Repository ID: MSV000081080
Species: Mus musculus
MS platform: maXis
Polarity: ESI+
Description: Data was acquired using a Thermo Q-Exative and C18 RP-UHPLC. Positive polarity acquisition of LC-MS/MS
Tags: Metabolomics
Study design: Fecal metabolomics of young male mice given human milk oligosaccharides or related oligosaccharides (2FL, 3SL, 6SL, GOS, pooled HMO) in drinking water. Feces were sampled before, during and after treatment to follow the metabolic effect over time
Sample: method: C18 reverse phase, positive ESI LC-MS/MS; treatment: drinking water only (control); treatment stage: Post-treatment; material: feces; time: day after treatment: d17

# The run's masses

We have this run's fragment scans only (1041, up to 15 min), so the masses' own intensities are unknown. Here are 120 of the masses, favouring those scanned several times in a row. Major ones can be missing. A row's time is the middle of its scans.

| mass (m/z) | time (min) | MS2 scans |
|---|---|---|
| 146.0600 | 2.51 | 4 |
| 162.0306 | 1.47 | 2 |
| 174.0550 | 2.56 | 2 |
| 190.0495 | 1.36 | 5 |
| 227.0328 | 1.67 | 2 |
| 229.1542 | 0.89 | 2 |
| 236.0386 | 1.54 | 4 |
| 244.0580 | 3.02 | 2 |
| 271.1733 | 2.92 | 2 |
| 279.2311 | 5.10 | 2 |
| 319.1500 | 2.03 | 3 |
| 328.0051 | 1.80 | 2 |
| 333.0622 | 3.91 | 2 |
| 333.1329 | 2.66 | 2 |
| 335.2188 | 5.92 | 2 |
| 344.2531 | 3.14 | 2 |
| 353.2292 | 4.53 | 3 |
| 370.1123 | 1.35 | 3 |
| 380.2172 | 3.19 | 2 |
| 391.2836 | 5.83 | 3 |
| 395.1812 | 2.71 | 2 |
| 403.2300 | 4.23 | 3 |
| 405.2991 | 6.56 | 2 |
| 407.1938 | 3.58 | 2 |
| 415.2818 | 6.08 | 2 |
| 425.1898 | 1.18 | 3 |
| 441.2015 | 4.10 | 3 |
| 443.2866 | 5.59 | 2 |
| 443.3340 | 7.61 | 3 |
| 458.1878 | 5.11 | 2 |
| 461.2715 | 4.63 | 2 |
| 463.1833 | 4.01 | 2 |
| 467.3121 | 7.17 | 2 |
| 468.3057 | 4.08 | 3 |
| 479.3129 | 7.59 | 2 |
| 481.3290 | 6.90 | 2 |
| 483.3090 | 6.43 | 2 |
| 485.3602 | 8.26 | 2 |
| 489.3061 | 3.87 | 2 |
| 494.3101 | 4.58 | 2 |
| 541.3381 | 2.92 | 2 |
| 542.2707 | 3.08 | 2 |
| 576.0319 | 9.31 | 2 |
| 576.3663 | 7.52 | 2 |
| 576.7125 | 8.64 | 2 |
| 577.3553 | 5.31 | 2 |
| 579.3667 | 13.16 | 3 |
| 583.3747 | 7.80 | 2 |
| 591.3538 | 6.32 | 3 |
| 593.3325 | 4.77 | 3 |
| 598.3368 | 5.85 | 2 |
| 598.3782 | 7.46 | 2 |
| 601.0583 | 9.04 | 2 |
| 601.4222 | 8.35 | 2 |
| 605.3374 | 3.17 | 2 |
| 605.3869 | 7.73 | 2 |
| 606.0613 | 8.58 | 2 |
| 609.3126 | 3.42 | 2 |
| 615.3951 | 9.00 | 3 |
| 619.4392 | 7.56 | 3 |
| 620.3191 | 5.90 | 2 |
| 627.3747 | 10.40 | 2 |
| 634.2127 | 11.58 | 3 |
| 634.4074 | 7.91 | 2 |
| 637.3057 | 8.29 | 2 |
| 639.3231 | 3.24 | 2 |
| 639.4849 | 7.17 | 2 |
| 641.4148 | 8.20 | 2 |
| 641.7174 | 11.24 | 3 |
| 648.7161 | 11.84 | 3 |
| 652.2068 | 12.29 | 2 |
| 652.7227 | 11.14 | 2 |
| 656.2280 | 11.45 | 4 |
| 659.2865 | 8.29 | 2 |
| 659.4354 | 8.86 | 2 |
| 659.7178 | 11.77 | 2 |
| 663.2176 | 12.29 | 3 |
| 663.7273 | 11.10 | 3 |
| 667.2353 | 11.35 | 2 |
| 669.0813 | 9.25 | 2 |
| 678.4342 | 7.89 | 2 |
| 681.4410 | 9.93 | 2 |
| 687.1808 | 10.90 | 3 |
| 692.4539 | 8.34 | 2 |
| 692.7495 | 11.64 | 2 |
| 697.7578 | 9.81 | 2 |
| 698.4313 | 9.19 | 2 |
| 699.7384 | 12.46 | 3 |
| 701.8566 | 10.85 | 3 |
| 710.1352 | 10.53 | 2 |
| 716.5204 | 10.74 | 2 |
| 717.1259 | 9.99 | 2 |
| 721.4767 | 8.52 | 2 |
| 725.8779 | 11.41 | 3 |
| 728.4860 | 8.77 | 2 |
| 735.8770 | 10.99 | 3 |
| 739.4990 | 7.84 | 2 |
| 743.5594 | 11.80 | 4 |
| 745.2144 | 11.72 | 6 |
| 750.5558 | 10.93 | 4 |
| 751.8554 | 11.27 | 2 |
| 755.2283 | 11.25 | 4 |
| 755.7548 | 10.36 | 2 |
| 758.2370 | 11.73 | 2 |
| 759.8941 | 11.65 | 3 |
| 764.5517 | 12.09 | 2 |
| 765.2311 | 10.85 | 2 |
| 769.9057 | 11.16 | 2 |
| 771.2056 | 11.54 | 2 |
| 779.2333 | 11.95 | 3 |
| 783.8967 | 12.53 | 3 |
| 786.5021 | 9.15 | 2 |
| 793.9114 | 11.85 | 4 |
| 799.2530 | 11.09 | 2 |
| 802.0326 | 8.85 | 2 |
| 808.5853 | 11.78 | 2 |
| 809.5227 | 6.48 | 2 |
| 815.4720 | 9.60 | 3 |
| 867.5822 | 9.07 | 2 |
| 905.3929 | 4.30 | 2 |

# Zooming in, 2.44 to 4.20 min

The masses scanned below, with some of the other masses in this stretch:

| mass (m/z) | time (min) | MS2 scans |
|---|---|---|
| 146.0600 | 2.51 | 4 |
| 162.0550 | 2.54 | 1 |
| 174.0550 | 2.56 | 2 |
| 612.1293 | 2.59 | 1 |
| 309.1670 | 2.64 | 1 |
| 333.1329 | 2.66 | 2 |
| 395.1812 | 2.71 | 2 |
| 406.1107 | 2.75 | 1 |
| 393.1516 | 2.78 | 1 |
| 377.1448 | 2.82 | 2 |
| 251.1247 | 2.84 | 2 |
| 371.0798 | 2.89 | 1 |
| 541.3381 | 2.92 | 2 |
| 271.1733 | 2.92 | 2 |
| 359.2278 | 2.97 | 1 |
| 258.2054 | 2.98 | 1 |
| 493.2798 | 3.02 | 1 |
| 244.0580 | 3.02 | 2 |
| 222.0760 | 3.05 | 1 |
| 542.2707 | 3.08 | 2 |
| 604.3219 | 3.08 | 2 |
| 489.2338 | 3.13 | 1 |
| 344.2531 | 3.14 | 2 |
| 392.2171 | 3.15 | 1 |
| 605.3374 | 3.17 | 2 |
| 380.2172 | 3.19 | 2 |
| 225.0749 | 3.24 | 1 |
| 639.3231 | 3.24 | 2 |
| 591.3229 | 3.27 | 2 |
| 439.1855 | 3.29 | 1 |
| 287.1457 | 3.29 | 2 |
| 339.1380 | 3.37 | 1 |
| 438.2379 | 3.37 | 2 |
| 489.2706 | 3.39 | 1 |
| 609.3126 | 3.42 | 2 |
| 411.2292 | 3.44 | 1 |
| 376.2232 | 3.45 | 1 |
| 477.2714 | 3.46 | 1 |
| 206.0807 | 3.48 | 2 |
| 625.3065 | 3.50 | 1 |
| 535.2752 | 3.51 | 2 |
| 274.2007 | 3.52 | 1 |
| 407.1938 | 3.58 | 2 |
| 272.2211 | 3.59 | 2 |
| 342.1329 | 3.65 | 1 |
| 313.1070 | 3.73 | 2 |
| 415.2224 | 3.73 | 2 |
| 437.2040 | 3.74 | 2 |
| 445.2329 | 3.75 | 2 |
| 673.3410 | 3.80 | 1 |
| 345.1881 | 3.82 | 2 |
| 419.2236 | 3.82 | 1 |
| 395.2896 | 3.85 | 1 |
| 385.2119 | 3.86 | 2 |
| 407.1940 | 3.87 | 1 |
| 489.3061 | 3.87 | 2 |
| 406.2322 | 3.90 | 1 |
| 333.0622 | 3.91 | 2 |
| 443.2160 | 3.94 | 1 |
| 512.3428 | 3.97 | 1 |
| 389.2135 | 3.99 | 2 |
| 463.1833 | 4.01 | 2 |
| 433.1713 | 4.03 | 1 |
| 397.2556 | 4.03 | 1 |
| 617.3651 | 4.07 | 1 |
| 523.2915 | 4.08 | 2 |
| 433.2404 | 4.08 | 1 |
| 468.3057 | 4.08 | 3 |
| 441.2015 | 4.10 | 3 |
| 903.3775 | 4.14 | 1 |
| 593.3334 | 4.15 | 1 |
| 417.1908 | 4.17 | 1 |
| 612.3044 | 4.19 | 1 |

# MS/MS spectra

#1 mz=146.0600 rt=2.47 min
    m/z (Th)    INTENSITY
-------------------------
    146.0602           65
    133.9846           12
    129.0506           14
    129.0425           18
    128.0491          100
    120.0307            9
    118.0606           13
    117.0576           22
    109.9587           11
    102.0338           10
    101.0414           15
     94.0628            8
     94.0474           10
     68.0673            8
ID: The ion is C9H8NO+.
Peaks: m/z 102.0338 C7H4N+ (C2H4O lost); m/z 128.0491 C9H6N+ (H2O lost); m/z 146.0602 precursor

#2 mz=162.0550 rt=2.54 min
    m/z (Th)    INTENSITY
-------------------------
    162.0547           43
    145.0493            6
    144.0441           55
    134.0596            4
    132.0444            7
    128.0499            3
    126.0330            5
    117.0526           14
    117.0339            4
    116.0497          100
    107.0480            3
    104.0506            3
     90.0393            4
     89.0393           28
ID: Ion C9H8NO2+, likely [M+H]+ of C9H7NO2; structure open. Class: Quinolines and derivatives.
Structure candidates for C9H7NO2 [M+H]+, most likely first: 2,8-Quinolinediol, O=c1ccc2cccc(O)c2[nH]1 7%; quinoline-2,6-diol, Oc1ccc2nc(O)ccc2c1 4%; Quinoline-4,8-diol, Oc1ccnc2c(O)cccc12 4%; none of these 85%
Peaks: m/z 89.0393 C7H5+ (C2H3NO2 lost); m/z 116.0497 C8H6N+ (CH2O2 lost); m/z 132.0444 C8H6NO+ (CH2O lost); m/z 134.0596 C8H8NO+ (CO lost); m/z 144.0441 C9H6NO+ (H2O lost); m/z 162.0547 precursor

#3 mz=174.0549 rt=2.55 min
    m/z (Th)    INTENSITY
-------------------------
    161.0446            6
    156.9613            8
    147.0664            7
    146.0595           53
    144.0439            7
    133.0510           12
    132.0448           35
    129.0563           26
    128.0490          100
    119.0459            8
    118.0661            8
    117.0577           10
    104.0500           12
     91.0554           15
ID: The ion is C10H8NO2+. Class: Indoles and derivatives.
Peaks: m/z 91.0554 C7H7+ (C3HNO2 lost); m/z 104.0500 C7H6N+ (C3H2O2 lost); m/z 118.0661 C8H8N+ (C2O2 lost); m/z 128.0490 C9H6N+ (CH2O2 lost); m/z 132.0448 C8H6NO+ (C2H2O lost); m/z 144.0439 C9H6NO+ (CH2O lost); m/z 146.0595 C9H8NO+ (CO lost)

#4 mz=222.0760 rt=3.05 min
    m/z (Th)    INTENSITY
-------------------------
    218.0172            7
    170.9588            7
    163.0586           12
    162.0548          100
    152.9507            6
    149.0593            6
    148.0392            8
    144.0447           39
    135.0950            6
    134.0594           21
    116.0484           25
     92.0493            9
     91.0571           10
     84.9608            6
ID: Ion C11H12NO4+, likely [M+H]+ of C11H11NO4; structure open. Class: Indoles and derivatives.
Structure candidates for C11H11NO4 [M+H]+, most likely first: 3,5-dihydroxy-3-(2-oxopropyl)-1H-indol-2-one, CC(=O)CC1(O)C(=O)Nc2ccc(O)cc21 22%; Methyl 5-hydroxyoxindole-3-acetate, COC(=O)CC1C(=O)Nc2ccc(O)cc21 16%; (7-hydroxy-2-oxo-3,4-dihydro-1H-quinolin-3-yl) acetate, CC(=O)OC1Cc2ccc(O)cc2NC1=O 3%; none of these 59%
Peaks: m/z 92.0493 C6H6N+; m/z 116.0484 C8H6N+; m/z 134.0594 C8H8NO+ (C3H4O3 lost); m/z 144.0447 C9H6NO+ (C2H6O3 lost); m/z 148.0392 C8H6NO2+ (C3H6O2 lost); m/z 149.0593 C9H9O2+ (C2H3NO2 lost); m/z 162.0548 C9H8NO2+ (C2H4O2 lost)

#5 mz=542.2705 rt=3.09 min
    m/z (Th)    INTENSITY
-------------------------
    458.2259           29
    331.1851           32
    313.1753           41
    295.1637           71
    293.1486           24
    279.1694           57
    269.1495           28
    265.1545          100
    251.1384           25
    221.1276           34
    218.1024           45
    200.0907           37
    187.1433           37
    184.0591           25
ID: Ion C25H40N3O10+, likely [M+H]+ of C25H39N3O10; structure open. Class: Carboxylic acids and derivatives.
Structure candidates for C25H39N3O10 [M+H]+, most likely first: CC(C)CC(NC(=O)C(NCC(=O)C(O)C(O)C(O)CO)C(C)O)C(=O)NC(Cc1ccccc1)C(=O)O (in silico) 18%; CCC(C)C(NC(=O)C(NCC(=O)C(O)C(O)C(O)CO)C(C)O)C(=O)NC(Cc1ccccc1)C(=O)O (in silico) 3%; none of these 79%
Peaks: m/z 184.0591 C8H10NO4+; m/z 187.1433 C9H19N2O2+; m/z 200.0907 C9H14NO4+; m/z 218.1024 C9H16NO5+; m/z 221.1276 C12H17N2O2+; m/z 251.1384 C13H19N2O3+; m/z 265.1545 C14H21N2O3+; m/z 269.1495 C13H21N2O4+; m/z 279.1694 C15H23N2O3+; m/z 293.1486 C15H21N2O4+; m/z 295.1637 C15H23N2O4+; m/z 313.1753 C15H25N2O5+; m/z 331.1851 C15H27N2O6+

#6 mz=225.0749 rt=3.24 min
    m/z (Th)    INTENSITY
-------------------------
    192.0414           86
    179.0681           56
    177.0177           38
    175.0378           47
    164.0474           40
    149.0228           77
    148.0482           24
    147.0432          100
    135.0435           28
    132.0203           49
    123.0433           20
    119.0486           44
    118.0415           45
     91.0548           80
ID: The ion is C11H13O5+. Class: Cinnamic acids and derivatives.
Peaks: m/z 91.0548 C7H7+; m/z 119.0486 C8H7O+; m/z 123.0433 C7H7O2+; m/z 135.0435 C8H7O2+ (C3H6O3 lost); m/z 147.0432 C9H7O2+ (C2H6O3 lost); m/z 149.0228 C8H5O3+ (C3H8O2 lost); m/z 175.0378 C10H7O3+; m/z 177.0177 C9H5O4+

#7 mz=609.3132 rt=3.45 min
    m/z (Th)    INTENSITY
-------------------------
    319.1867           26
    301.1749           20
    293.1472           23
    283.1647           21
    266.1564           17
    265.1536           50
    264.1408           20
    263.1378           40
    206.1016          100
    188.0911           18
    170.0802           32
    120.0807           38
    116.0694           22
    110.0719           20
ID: Ion C29H45N4O10+, likely [M+H]+ of C29H44N4O10; structure open.
Peaks: m/z 110.0719 C5H8N3+; m/z 120.0807 C8H10N+; m/z 170.0802 C8H12NO3+; m/z 188.0911 C8H14NO4+; m/z 206.1016 C8H16NO5+; m/z 263.1378 C14H19N2O3+; m/z 265.1536 C14H21N2O3+; m/z 283.1647 C14H23N2O4+; m/z 301.1749 C14H25N2O5+; m/z 319.1867 C14H27N2O6+

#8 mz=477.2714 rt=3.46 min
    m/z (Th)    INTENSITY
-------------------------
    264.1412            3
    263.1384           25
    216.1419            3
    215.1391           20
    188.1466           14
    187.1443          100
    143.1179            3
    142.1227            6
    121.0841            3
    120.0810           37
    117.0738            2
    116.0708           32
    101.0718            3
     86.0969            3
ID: Ion C24H37N4O6+, likely [M+H]+ of C24H36N4O6; structure open. Class: Polypeptides.
Structure candidates for C24H36N4O6 [M+H]+, most likely first: CCC(C)C(NC(=O)C(N)C(C)O)C(=O)NC(Cc1ccccc1)C(=O)N1CCCC1C(=O)O (in silico) 13%; CC(C)CC(NC(=O)C(N)C(C)O)C(=O)NC(Cc1ccccc1)C(=O)N1CCCC1C(=O)O (in silico) 8%; none of these 79%
Peaks: m/z 116.0708 C5H10NO2+; m/z 120.0810 C8H10N+; m/z 142.1227 C8H16NO+; m/z 187.1443 C9H19N2O2+; m/z 215.1391 C10H19N2O3+; m/z 263.1384 C14H19N2O3+

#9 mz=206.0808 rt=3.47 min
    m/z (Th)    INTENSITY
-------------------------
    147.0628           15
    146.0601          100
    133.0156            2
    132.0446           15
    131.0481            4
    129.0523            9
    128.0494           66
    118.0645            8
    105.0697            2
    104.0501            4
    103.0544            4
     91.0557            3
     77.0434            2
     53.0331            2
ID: Tentatively Methyl oxindole-3-acetate, COC(=O)CC1C(=O)Nc2ccccc21 (C11H11NO3, [M+H]+). Class: Indoles and derivatives.
Structure candidates for C11H11NO3 [M+H]+, most likely first: Methyl oxindole-3-acetate, COC(=O)CC1C(=O)Nc2ccccc21 68%; 2-(4-oxo-2,3-dihydro-1H-quinolin-2-yl)acetic acid, O=C(O)CC1CC(=O)c2ccccc2N1 4%; none of these 28%
Peaks: m/z 103.0544 C8H7+; m/z 104.0501 C7H6N+; m/z 118.0645 C8H8N+ (C3H4O3 lost); m/z 128.0494 C9H6N+ (C2H6O3 lost); m/z 131.0481 C9H7O+ (C2H5NO2 lost); m/z 132.0446 C8H6NO+ (C3H6O2 lost); m/z 146.0601 C9H8NO+ (C2H4O2 lost)

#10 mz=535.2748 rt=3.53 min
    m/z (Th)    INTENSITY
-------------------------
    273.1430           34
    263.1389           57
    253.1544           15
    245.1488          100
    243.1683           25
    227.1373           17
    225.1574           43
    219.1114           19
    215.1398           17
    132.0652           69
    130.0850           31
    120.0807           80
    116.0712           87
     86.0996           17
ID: Ion C26H39N4O8+, likely [M+H]+ of C26H38N4O8; structure open. Class: Polypeptides.
Peaks: m/z 116.0712 C5H10NO2+; m/z 120.0807 C8H10N+; m/z 132.0652 C5H10NO3+; m/z 215.1398 C10H19N2O3+; m/z 219.1114 C12H15N2O2+; m/z 225.1574 C7H21N4O4+; m/z 227.1373 C11H19N2O3+; m/z 243.1683 C12H23N2O3+; m/z 245.1488 C11H21N2O4+; m/z 253.1544 C13H21N2O3+; m/z 263.1389 C14H19N2O3+; m/z 273.1430 C12H21N2O5+

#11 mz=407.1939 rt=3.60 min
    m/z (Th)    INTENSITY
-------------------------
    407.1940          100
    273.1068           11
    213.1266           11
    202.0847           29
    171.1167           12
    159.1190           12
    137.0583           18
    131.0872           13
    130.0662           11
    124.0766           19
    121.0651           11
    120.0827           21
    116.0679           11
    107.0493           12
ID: Ion C22H28N2NaO4+, likely [M+Na]+ of C22H28N2O4; structure open. Another ion of the same compound would help confirm this.
Peaks: m/z 107.0493 C7H7O+; m/z 121.0651 C8H9O+; m/z 124.0766 C7H10NO+; m/z 130.0662 C9H8N+; m/z 137.0583 C6H10NaO2+; m/z 171.1167 C13H15+; m/z 407.1940 precursor

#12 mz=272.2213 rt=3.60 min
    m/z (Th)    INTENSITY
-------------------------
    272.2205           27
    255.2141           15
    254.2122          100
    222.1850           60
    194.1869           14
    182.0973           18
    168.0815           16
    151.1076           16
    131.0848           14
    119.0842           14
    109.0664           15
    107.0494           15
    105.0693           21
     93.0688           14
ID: The ion is C15H30NO3+.

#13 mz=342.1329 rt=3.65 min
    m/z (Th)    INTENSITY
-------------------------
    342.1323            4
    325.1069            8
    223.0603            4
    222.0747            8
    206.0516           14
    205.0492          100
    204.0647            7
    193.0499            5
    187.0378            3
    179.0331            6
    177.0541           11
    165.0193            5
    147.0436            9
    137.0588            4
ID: The ion is C19H20NO5+.
Peaks: m/z 147.0436 C9H7O2+; m/z 165.0193 C8H5O4+; m/z 177.0541 C10H9O3+; m/z 179.0331 C9H7O4+; m/z 193.0499 C10H9O4+; m/z 204.0647 C11H10NO3+; m/z 205.0492 C11H9O4+; m/z 222.0747 C11H12NO4+; m/z 325.1069 C19H17O5+ (NH3 lost); m/z 342.1323 precursor

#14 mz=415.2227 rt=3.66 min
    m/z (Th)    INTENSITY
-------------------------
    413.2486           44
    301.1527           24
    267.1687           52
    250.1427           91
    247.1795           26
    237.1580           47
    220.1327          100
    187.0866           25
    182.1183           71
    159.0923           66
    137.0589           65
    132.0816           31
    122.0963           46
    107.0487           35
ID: Ion C23H31N2O5+, likely [M+H]+ of C23H30N2O5; structure open.
Structure candidates for C23H30N2O5 [M+H]+, most likely first: COc1cc(CCC(=O)NCCCCNC(=O)CCc2ccc(O)cc2)ccc1O (in silico) 17%; none of these 83%
Peaks: m/z 107.0487 C7H7O+; m/z 122.0963 C8H12N+; m/z 132.0816 C9H10N+; m/z 137.0589 C8H9O2+; m/z 159.0923 C10H11N2+; m/z 182.1183 C10H16NO2+; m/z 187.0866 C11H11N2O+; m/z 220.1327 C13H18NO2+; m/z 237.1580 C13H21N2O2+; m/z 247.1795 C15H23N2O+; m/z 250.1427 C14H20NO3+; m/z 267.1687 C14H23N2O3+; m/z 301.1527 C17H21N2O3+

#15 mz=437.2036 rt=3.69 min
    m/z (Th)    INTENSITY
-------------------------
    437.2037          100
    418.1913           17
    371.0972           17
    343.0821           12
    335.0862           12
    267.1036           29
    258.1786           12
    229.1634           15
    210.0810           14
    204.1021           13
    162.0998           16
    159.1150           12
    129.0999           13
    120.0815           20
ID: Appears at about the same time as scan 14, and the two masses fit one molecule, C23H30N2O5, as [M+H]+ there and [M+Na]+ here. So this ion is probably C23H30N2NaO5+.
Peaks: m/z 120.0815 C8H10N+; m/z 204.1021 C12H14NO2+; m/z 335.0862 C18H16NaO5+; m/z 437.2037 precursor

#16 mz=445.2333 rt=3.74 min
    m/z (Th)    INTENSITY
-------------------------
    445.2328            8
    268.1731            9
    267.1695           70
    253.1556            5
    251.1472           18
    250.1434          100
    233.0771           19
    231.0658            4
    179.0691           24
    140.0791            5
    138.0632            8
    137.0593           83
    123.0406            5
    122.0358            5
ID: Tentatively JBIR-94, COc1cc(CCC(=O)NCCCCNC(=O)CCc2ccc(O)c(OC)c2)ccc1O (C24H32N2O6, [M+H]+). Class: Phenols.
Structure candidates for C24H32N2O6 [M+H]+, most likely first: JBIR-94, COc1cc(CCC(=O)NCCCCNC(=O)CCc2ccc(O)c(OC)c2)ccc1O 59%; COc1ccc(CCC(=O)NCCCCNC(=O)CCc2ccc(OC)c(O)c2)cc1O (in silico) 3%; none of these 38%
Peaks: m/z 123.0406 C2H7N2O4+; m/z 137.0593 C8H9O2+; m/z 179.0691 C10H11O3+; m/z 231.0658 C13H11O4+; m/z 233.0771 C8H13N2O6+; m/z 250.1434 C14H20NO3+; m/z 253.1556 C13H21N2O3+; m/z 267.1695 C14H23N2O3+; m/z 445.2328 precursor

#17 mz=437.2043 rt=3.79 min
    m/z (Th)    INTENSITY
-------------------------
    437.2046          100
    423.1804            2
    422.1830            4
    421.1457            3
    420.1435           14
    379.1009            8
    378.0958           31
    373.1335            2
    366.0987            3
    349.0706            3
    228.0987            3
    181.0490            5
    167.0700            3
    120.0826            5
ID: Elutes with scan 14, and the two masses fit one molecule, C23H30N2O5, as [M+H]+ there and [M+Na]+ here. That would make the ion C23H30N2NaO5+.

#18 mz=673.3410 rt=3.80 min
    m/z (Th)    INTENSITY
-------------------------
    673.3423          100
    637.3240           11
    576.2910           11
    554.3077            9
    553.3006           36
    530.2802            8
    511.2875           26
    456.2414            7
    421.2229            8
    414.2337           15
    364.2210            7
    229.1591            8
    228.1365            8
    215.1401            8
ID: Ion C32H50N4NaO10+, likely [M+Na]+ of C32H50N4O10; structure open. Another ion of the same compound would help confirm this.
Peaks: m/z 229.1591 C16H21O+; m/z 673.3423 precursor

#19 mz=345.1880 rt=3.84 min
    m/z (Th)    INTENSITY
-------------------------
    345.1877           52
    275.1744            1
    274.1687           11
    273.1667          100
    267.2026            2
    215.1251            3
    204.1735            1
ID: Ion C15H30NaO7+, likely [M+Na]+ of C15H30O7; structure open.
Structure candidates for C15H30O7 [M+Na]+, most likely first: CC(O)COC(C)COC(C)COC(C)COCCC(=O)O 22%; CC(O)COC(C)COC(C)COC(C)COC(C)C(=O)O (in silico) 12%; CCCCOCCOCCOCCOCCOCCC(=O)O 7%; none of these 59%
Peaks: m/z 273.1667 C12H26NaO5+ (C3H4O2 lost); m/z 345.1877 precursor

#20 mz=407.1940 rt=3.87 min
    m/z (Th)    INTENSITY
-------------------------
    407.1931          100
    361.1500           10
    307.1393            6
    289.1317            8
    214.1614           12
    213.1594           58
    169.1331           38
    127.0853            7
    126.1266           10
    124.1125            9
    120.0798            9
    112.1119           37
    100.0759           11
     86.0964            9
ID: Best ion formula, uncertain: C22H28N2NaO4+. A better scan would help confirm this.
Peaks: m/z 86.0964 C5H12N+; m/z 100.0759 C5H10NO+; m/z 112.1119 C7H14N+; m/z 120.0798 C8H10N+; m/z 124.1125 C8H14N+; m/z 126.1266 C8H16N+; m/z 169.1331 C9H17N2O+; m/z 213.1594 C11H21N2O2+; m/z 307.1393 C17H20N2NaO2+; m/z 361.1500 C20H22N2NaO3+ (C2H6O lost); m/z 407.1931 precursor

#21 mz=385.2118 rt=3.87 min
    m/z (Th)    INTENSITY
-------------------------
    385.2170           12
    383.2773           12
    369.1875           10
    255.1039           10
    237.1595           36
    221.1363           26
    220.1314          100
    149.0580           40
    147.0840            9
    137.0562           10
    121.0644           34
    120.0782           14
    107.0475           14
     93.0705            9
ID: Best ion formula, uncertain: C22H29N2O4+.
Peaks: m/z 93.0705 C7H9+; m/z 121.0644 C8H9O+; m/z 137.0562 C3H9N2O4+; m/z 220.1314 C13H18NO2+; m/z 237.1595 C13H21N2O2+

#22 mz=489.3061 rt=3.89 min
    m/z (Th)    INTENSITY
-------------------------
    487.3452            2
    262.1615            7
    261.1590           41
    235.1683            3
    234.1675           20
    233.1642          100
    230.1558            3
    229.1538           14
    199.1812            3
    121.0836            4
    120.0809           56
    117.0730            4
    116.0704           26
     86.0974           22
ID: The ion is C26H41N4O5+. Class: Polypeptides.
Peaks: m/z 86.0974 C5H12N+; m/z 116.0704 C5H10NO2+; m/z 120.0809 C8H10N+; m/z 229.1538 C11H21N2O3+; m/z 233.1642 C14H21N2O+; m/z 261.1590 C15H21N2O2+

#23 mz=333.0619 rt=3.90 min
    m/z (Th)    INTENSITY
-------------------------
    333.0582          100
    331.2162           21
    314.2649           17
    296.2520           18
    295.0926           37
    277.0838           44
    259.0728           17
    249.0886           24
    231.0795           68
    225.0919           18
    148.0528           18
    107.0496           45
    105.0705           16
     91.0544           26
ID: Low-mass fragments fit 105.0705 C8H9+, 91.0544 C7H7+. Possible markers: 91.0544 (benzyl or tropylium). No confident formula. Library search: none.

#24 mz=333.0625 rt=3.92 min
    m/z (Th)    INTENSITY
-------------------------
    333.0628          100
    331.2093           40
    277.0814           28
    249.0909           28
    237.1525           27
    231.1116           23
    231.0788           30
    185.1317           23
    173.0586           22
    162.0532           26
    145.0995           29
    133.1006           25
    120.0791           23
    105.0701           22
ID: The ion is C12H14N4NaO4S+. Another ion of the same compound would help confirm this.

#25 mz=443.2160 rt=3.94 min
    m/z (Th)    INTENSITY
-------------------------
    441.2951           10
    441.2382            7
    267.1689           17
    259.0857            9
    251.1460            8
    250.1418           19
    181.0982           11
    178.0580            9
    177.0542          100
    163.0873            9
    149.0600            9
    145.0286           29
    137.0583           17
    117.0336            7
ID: The ion is C24H31N2O6+.
Peaks: m/z 117.0336 C8H5O+; m/z 145.0286 C9H5O2+; m/z 149.0600 C9H9O2+; m/z 163.0873 C9H11N2O+; m/z 177.0542 C10H9O3+; m/z 181.0982 C9H13N2O2+; m/z 250.1418 C14H20NO3+; m/z 267.1689 C14H23N2O3+

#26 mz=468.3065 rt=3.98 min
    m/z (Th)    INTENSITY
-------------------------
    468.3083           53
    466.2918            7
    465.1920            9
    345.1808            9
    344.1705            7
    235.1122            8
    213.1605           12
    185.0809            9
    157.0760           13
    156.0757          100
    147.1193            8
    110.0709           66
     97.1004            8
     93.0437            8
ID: Best ion formula, uncertain: C24H42N3O6+.
Structure candidates for C24H41N3O6 [M+H]+, most likely first: CCCCCCCCC1OOC(CCCCCCCC(=O)NC(Cc2cnc[nH]2)C(=O)O)O1 (in silico) 11%; none of these 89%
Peaks: m/z 93.0437 C5H5N2+; m/z 97.1004 C7H13+; m/z 110.0709 C5H8N3+; m/z 156.0757 C6H10N3O2+; m/z 157.0760 C10H9N2+; m/z 185.0809 C9H13O4+; m/z 213.1605 C11H21N2O2+; m/z 235.1122 C17H15O+; m/z 468.3083 precursor

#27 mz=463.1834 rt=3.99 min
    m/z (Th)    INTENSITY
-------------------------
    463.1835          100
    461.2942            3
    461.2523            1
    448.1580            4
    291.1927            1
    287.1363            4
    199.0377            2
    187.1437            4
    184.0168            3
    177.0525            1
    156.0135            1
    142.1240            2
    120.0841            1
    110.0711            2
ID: Likely Diferuloyl putrescine, COc1cc(C=CC(=O)NCCCCNC(=O)C=Cc2ccc(O)c(OC)c2)ccc1O (C24H28N2O6, [M+Na]+). Another ion of the same compound would help confirm this.
Peaks: m/z 177.0525 C8H10NaO3+; m/z 187.1437 C9H19N2O2+; m/z 287.1363 C14H20N2NaO3+; m/z 463.1835 precursor

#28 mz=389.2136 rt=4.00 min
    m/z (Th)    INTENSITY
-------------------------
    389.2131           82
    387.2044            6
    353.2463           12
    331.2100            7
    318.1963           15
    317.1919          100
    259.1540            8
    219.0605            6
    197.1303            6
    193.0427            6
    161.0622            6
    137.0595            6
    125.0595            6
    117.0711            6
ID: Ion C17H34NaO8+, likely [M+Na]+ of C17H34O8; structure open. A better scan would help confirm this.
Structure candidates for C17H34O8 [M+Na]+, most likely first: CCCCOCCOCCOCCOCCOCCOCCC(=O)O 23%; none of these 77%
Peaks: m/z 117.0711 C9H9+; m/z 125.0595 C7H9O2+; m/z 137.0595 C8H9O2+; m/z 259.1540 C13H23O5+; m/z 317.1919 C14H30NaO6+ (C3H4O2 lost); m/z 389.2131 precursor

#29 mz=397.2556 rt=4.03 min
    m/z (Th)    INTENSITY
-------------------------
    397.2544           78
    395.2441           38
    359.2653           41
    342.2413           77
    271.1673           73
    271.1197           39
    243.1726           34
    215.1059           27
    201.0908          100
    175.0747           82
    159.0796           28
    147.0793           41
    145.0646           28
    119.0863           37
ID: Low-mass fragments fit 119.0863 C9H11+. Tentative formulas, best first: C22H37O6+ 0.09. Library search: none.

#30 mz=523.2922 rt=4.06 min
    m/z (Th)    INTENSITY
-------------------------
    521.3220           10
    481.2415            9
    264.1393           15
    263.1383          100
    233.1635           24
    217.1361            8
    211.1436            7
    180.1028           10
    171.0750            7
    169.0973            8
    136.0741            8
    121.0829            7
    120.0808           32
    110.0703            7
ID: Ion C29H39N4O5+, likely [M+H]+ of C29H38N4O5; structure open. A better scan would help confirm this.
Structure candidates for C29H38N4O5 [M+H]+, most likely first: CCC(C)C(NC(=O)C(N)Cc1ccccc1)C(=O)N1CCCC1C(=O)NC(Cc1ccccc1)C(=O)O (in silico) 9%; CC(C)CC(NC(=O)C(N)Cc1ccccc1)C(=O)N1CCCC1C(=O)NC(Cc1ccccc1)C(=O)O (in silico) 8%; none of these 83%
Peaks: m/z 110.0703 C5H8N3+; m/z 120.0808 C8H10N+; m/z 169.0973 C8H13N2O2+; m/z 171.0750 C7H11N2O3+; m/z 180.1028 C10H14NO2+; m/z 211.1436 C11H19N2O2+; m/z 233.1635 C14H21N2O+; m/z 263.1383 C14H19N2O3+; m/z 481.2415 C26H33N4O5+ (C3H6 lost)

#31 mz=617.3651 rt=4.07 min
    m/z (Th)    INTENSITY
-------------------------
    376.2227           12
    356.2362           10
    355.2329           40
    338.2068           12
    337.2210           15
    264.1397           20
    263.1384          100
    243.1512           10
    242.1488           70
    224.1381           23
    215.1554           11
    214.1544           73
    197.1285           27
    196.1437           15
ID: Ion C31H49N6O7+, likely [M+H]+ of C31H48N6O7; structure open. Class: Polypeptides.
Peaks: m/z 196.1437 C10H18N3O+; m/z 197.1285 C10H17N2O2+; m/z 214.1544 C10H20N3O2+; m/z 242.1488 C11H20N3O3+; m/z 263.1384 C14H19N2O3+; m/z 338.2068 C17H28N3O4+; m/z 355.2329 C17H31N4O4+; m/z 376.2227 C20H30N3O4+

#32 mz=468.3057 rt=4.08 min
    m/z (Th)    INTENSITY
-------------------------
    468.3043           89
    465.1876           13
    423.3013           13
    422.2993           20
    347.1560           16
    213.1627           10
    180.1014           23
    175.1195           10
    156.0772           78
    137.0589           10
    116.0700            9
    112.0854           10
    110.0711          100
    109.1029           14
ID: Best ion formula, uncertain: C24H42N3O6+. A better scan would help confirm this.
Peaks: m/z 110.0711 C5H8N3+; m/z 116.0700 C5H10NO2+; m/z 137.0589 C8H9O2+; m/z 156.0772 C6H10N3O2+; m/z 180.1014 C10H14NO2+; m/z 213.1627 C16H21+; m/z 422.2993 C23H40N3O4+ (CH2O2 lost); m/z 468.3043 precursor

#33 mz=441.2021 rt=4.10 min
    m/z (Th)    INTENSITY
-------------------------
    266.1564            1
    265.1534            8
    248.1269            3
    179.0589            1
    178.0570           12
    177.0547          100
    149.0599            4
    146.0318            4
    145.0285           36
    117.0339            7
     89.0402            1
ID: C24H28N2O6, [M+H]+: Diferuloyl putrescine or an isomer (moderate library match). c1cc(C=CC(=O)NCCCCNC(=O)C=Cc2ccc(O)c(OC)c2)cc(OC)c1O.
Peaks: m/z 117.0339 C8H5O+; m/z 145.0285 C9H5O2+; m/z 149.0599 C9H9O2+; m/z 177.0547 C10H9O3+; m/z 248.1269 C14H18NO3+; m/z 265.1534 C14H21N2O3+

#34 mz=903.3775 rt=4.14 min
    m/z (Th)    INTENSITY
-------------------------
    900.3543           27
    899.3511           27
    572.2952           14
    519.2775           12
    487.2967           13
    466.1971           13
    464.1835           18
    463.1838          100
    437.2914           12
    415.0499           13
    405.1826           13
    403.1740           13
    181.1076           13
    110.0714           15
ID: Appears at about the same time as scan 33, and together they fit one molecule, C24H28N2O6, as [M+H]+ there and [2M+Na]+ here. Tentatively Diferuloyl putrescine, COc1cc(C=CC(=O)NCCCCNC(=O)C=Cc2ccc(O)c(OC)c2)ccc1O (C24H28N2O6, [2M+Na]+). Another ion of the same compound would help confirm this.
Peaks: m/z 110.0714 C5H8N3+

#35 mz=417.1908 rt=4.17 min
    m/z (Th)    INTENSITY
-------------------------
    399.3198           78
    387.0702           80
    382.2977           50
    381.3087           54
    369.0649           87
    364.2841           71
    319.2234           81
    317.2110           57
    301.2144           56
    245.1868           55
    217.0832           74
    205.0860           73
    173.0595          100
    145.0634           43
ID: Best ion formula, uncertain: C23H29O7+. Some main peaks are unassigned, so the spectrum may be mixed.

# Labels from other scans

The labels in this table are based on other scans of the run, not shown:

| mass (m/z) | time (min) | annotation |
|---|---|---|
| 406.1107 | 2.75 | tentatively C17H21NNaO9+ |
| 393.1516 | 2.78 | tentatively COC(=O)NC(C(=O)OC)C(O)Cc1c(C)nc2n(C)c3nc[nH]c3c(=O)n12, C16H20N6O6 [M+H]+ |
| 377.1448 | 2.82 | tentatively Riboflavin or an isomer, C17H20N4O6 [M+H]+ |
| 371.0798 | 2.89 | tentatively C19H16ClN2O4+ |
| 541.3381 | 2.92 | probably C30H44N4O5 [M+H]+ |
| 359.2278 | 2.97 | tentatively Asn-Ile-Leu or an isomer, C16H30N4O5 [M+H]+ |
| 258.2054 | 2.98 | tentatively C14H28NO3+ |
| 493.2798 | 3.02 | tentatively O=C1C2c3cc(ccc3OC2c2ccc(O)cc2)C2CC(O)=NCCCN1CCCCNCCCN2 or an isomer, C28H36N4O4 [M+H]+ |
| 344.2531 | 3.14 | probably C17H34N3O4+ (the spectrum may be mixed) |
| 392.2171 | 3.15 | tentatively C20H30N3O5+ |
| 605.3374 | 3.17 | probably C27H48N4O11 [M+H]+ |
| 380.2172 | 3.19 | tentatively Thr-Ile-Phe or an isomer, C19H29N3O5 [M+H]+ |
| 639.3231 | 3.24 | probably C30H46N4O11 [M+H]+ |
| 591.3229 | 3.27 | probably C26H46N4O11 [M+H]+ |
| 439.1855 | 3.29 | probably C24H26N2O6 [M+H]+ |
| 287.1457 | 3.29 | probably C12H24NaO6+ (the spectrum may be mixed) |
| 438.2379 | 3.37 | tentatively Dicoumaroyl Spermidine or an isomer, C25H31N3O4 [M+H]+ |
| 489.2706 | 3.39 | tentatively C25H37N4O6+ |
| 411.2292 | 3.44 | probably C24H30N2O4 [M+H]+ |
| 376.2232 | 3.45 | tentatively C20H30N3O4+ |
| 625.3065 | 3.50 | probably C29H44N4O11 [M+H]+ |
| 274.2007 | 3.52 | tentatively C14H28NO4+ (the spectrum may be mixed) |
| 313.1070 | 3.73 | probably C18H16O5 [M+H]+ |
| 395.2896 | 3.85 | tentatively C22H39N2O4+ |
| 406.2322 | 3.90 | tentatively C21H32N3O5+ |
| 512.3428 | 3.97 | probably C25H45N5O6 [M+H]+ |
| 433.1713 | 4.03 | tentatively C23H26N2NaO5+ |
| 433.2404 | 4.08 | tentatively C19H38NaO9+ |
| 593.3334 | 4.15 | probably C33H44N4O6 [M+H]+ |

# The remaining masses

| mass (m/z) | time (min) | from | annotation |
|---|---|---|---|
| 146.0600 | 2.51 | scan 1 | C9H8NO+ |
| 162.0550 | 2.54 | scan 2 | probably C9H7NO2 [M+H]+ |
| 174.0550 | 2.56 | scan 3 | C10H8NO2+ |
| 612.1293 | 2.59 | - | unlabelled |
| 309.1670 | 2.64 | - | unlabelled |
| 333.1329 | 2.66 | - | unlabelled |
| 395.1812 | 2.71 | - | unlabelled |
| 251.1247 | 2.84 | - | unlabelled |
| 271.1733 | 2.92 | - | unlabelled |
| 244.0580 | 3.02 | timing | probably [M+Na]+ of the molecule that gives 222.0760 (C11H11NO4) |
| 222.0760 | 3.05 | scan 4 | probably C11H11NO4 [M+H]+ |
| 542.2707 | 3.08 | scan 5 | probably C25H39N3O10 [M+H]+ |
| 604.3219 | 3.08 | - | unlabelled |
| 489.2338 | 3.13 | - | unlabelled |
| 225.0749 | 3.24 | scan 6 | C11H13O5+ |
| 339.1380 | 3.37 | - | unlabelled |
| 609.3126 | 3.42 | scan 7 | probably C29H44N4O10 [M+H]+ |
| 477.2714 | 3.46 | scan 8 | probably C24H36N4O6 [M+H]+ |
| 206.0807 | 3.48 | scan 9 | tentatively Methyl oxindole-3-acetate, C11H11NO3 [M+H]+ |
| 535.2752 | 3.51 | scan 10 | probably C26H38N4O8 [M+H]+ |
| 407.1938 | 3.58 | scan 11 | probably C22H28N2O4 [M+Na]+ |
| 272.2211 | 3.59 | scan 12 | probably C15H30NO3+ |
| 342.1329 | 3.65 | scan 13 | C19H20NO5+ |
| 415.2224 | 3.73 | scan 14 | probably C23H30N2O5 [M+H]+ |
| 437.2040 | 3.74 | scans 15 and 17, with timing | probably [M+Na]+ of the molecule that gives 415.2224 (C23H30N2O5) |
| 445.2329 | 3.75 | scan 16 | tentatively JBIR-94, C24H32N2O6 [M+H]+ |
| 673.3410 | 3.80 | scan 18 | probably C32H50N4O10 [M+Na]+ |
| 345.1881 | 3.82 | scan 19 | probably C15H30O7 [M+Na]+ |
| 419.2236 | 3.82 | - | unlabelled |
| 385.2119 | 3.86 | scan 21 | tentatively C22H29N2O4+ |
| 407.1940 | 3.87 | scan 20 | tentatively C22H28N2NaO4+ |
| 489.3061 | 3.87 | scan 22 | C26H41N4O5+ |
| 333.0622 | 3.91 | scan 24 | probably C12H14N4NaO4S+ |
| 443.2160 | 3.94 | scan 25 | C24H31N2O6+ |
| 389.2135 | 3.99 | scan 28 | probably C17H34O8 [M+Na]+ |
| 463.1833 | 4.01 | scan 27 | likely Diferuloyl putrescine, C24H28N2O6 [M+Na]+ |
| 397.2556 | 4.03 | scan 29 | unlabelled |
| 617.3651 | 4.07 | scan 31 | probably C31H48N6O7 [M+H]+ |
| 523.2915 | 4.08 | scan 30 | probably C29H38N4O5 [M+H]+ |
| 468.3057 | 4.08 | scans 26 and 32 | tentatively C24H42N3O6+ |
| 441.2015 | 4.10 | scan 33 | tentatively Diferuloyl putrescine or an isomer, C24H28N2O6 [M+H]+ |
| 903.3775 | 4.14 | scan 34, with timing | probably [2M+Na]+ of the molecule that gives 441.2015 (tentatively Diferuloyl putrescine or an isomer) |
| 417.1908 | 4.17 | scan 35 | tentatively C23H29O7+ (the spectrum may be mixed) |
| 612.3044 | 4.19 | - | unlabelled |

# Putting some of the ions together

- At 3.05 min, 2 masses probably come from one molecule, C11H11NO4: 222.0760 [M+H]+ and 244.0580 [M+Na]+.
- At 3.73 min, 2 masses probably come from one molecule, C23H30N2O5: 415.2224 [M+H]+ and 437.2040 [M+Na]+.
- At 4.10 min, 2 masses probably come from one molecule, tentatively Diferuloyl putrescine or an isomer (C24H28N2O6): 441.2015 [M+H]+ and 903.3775 [2M+Na]+.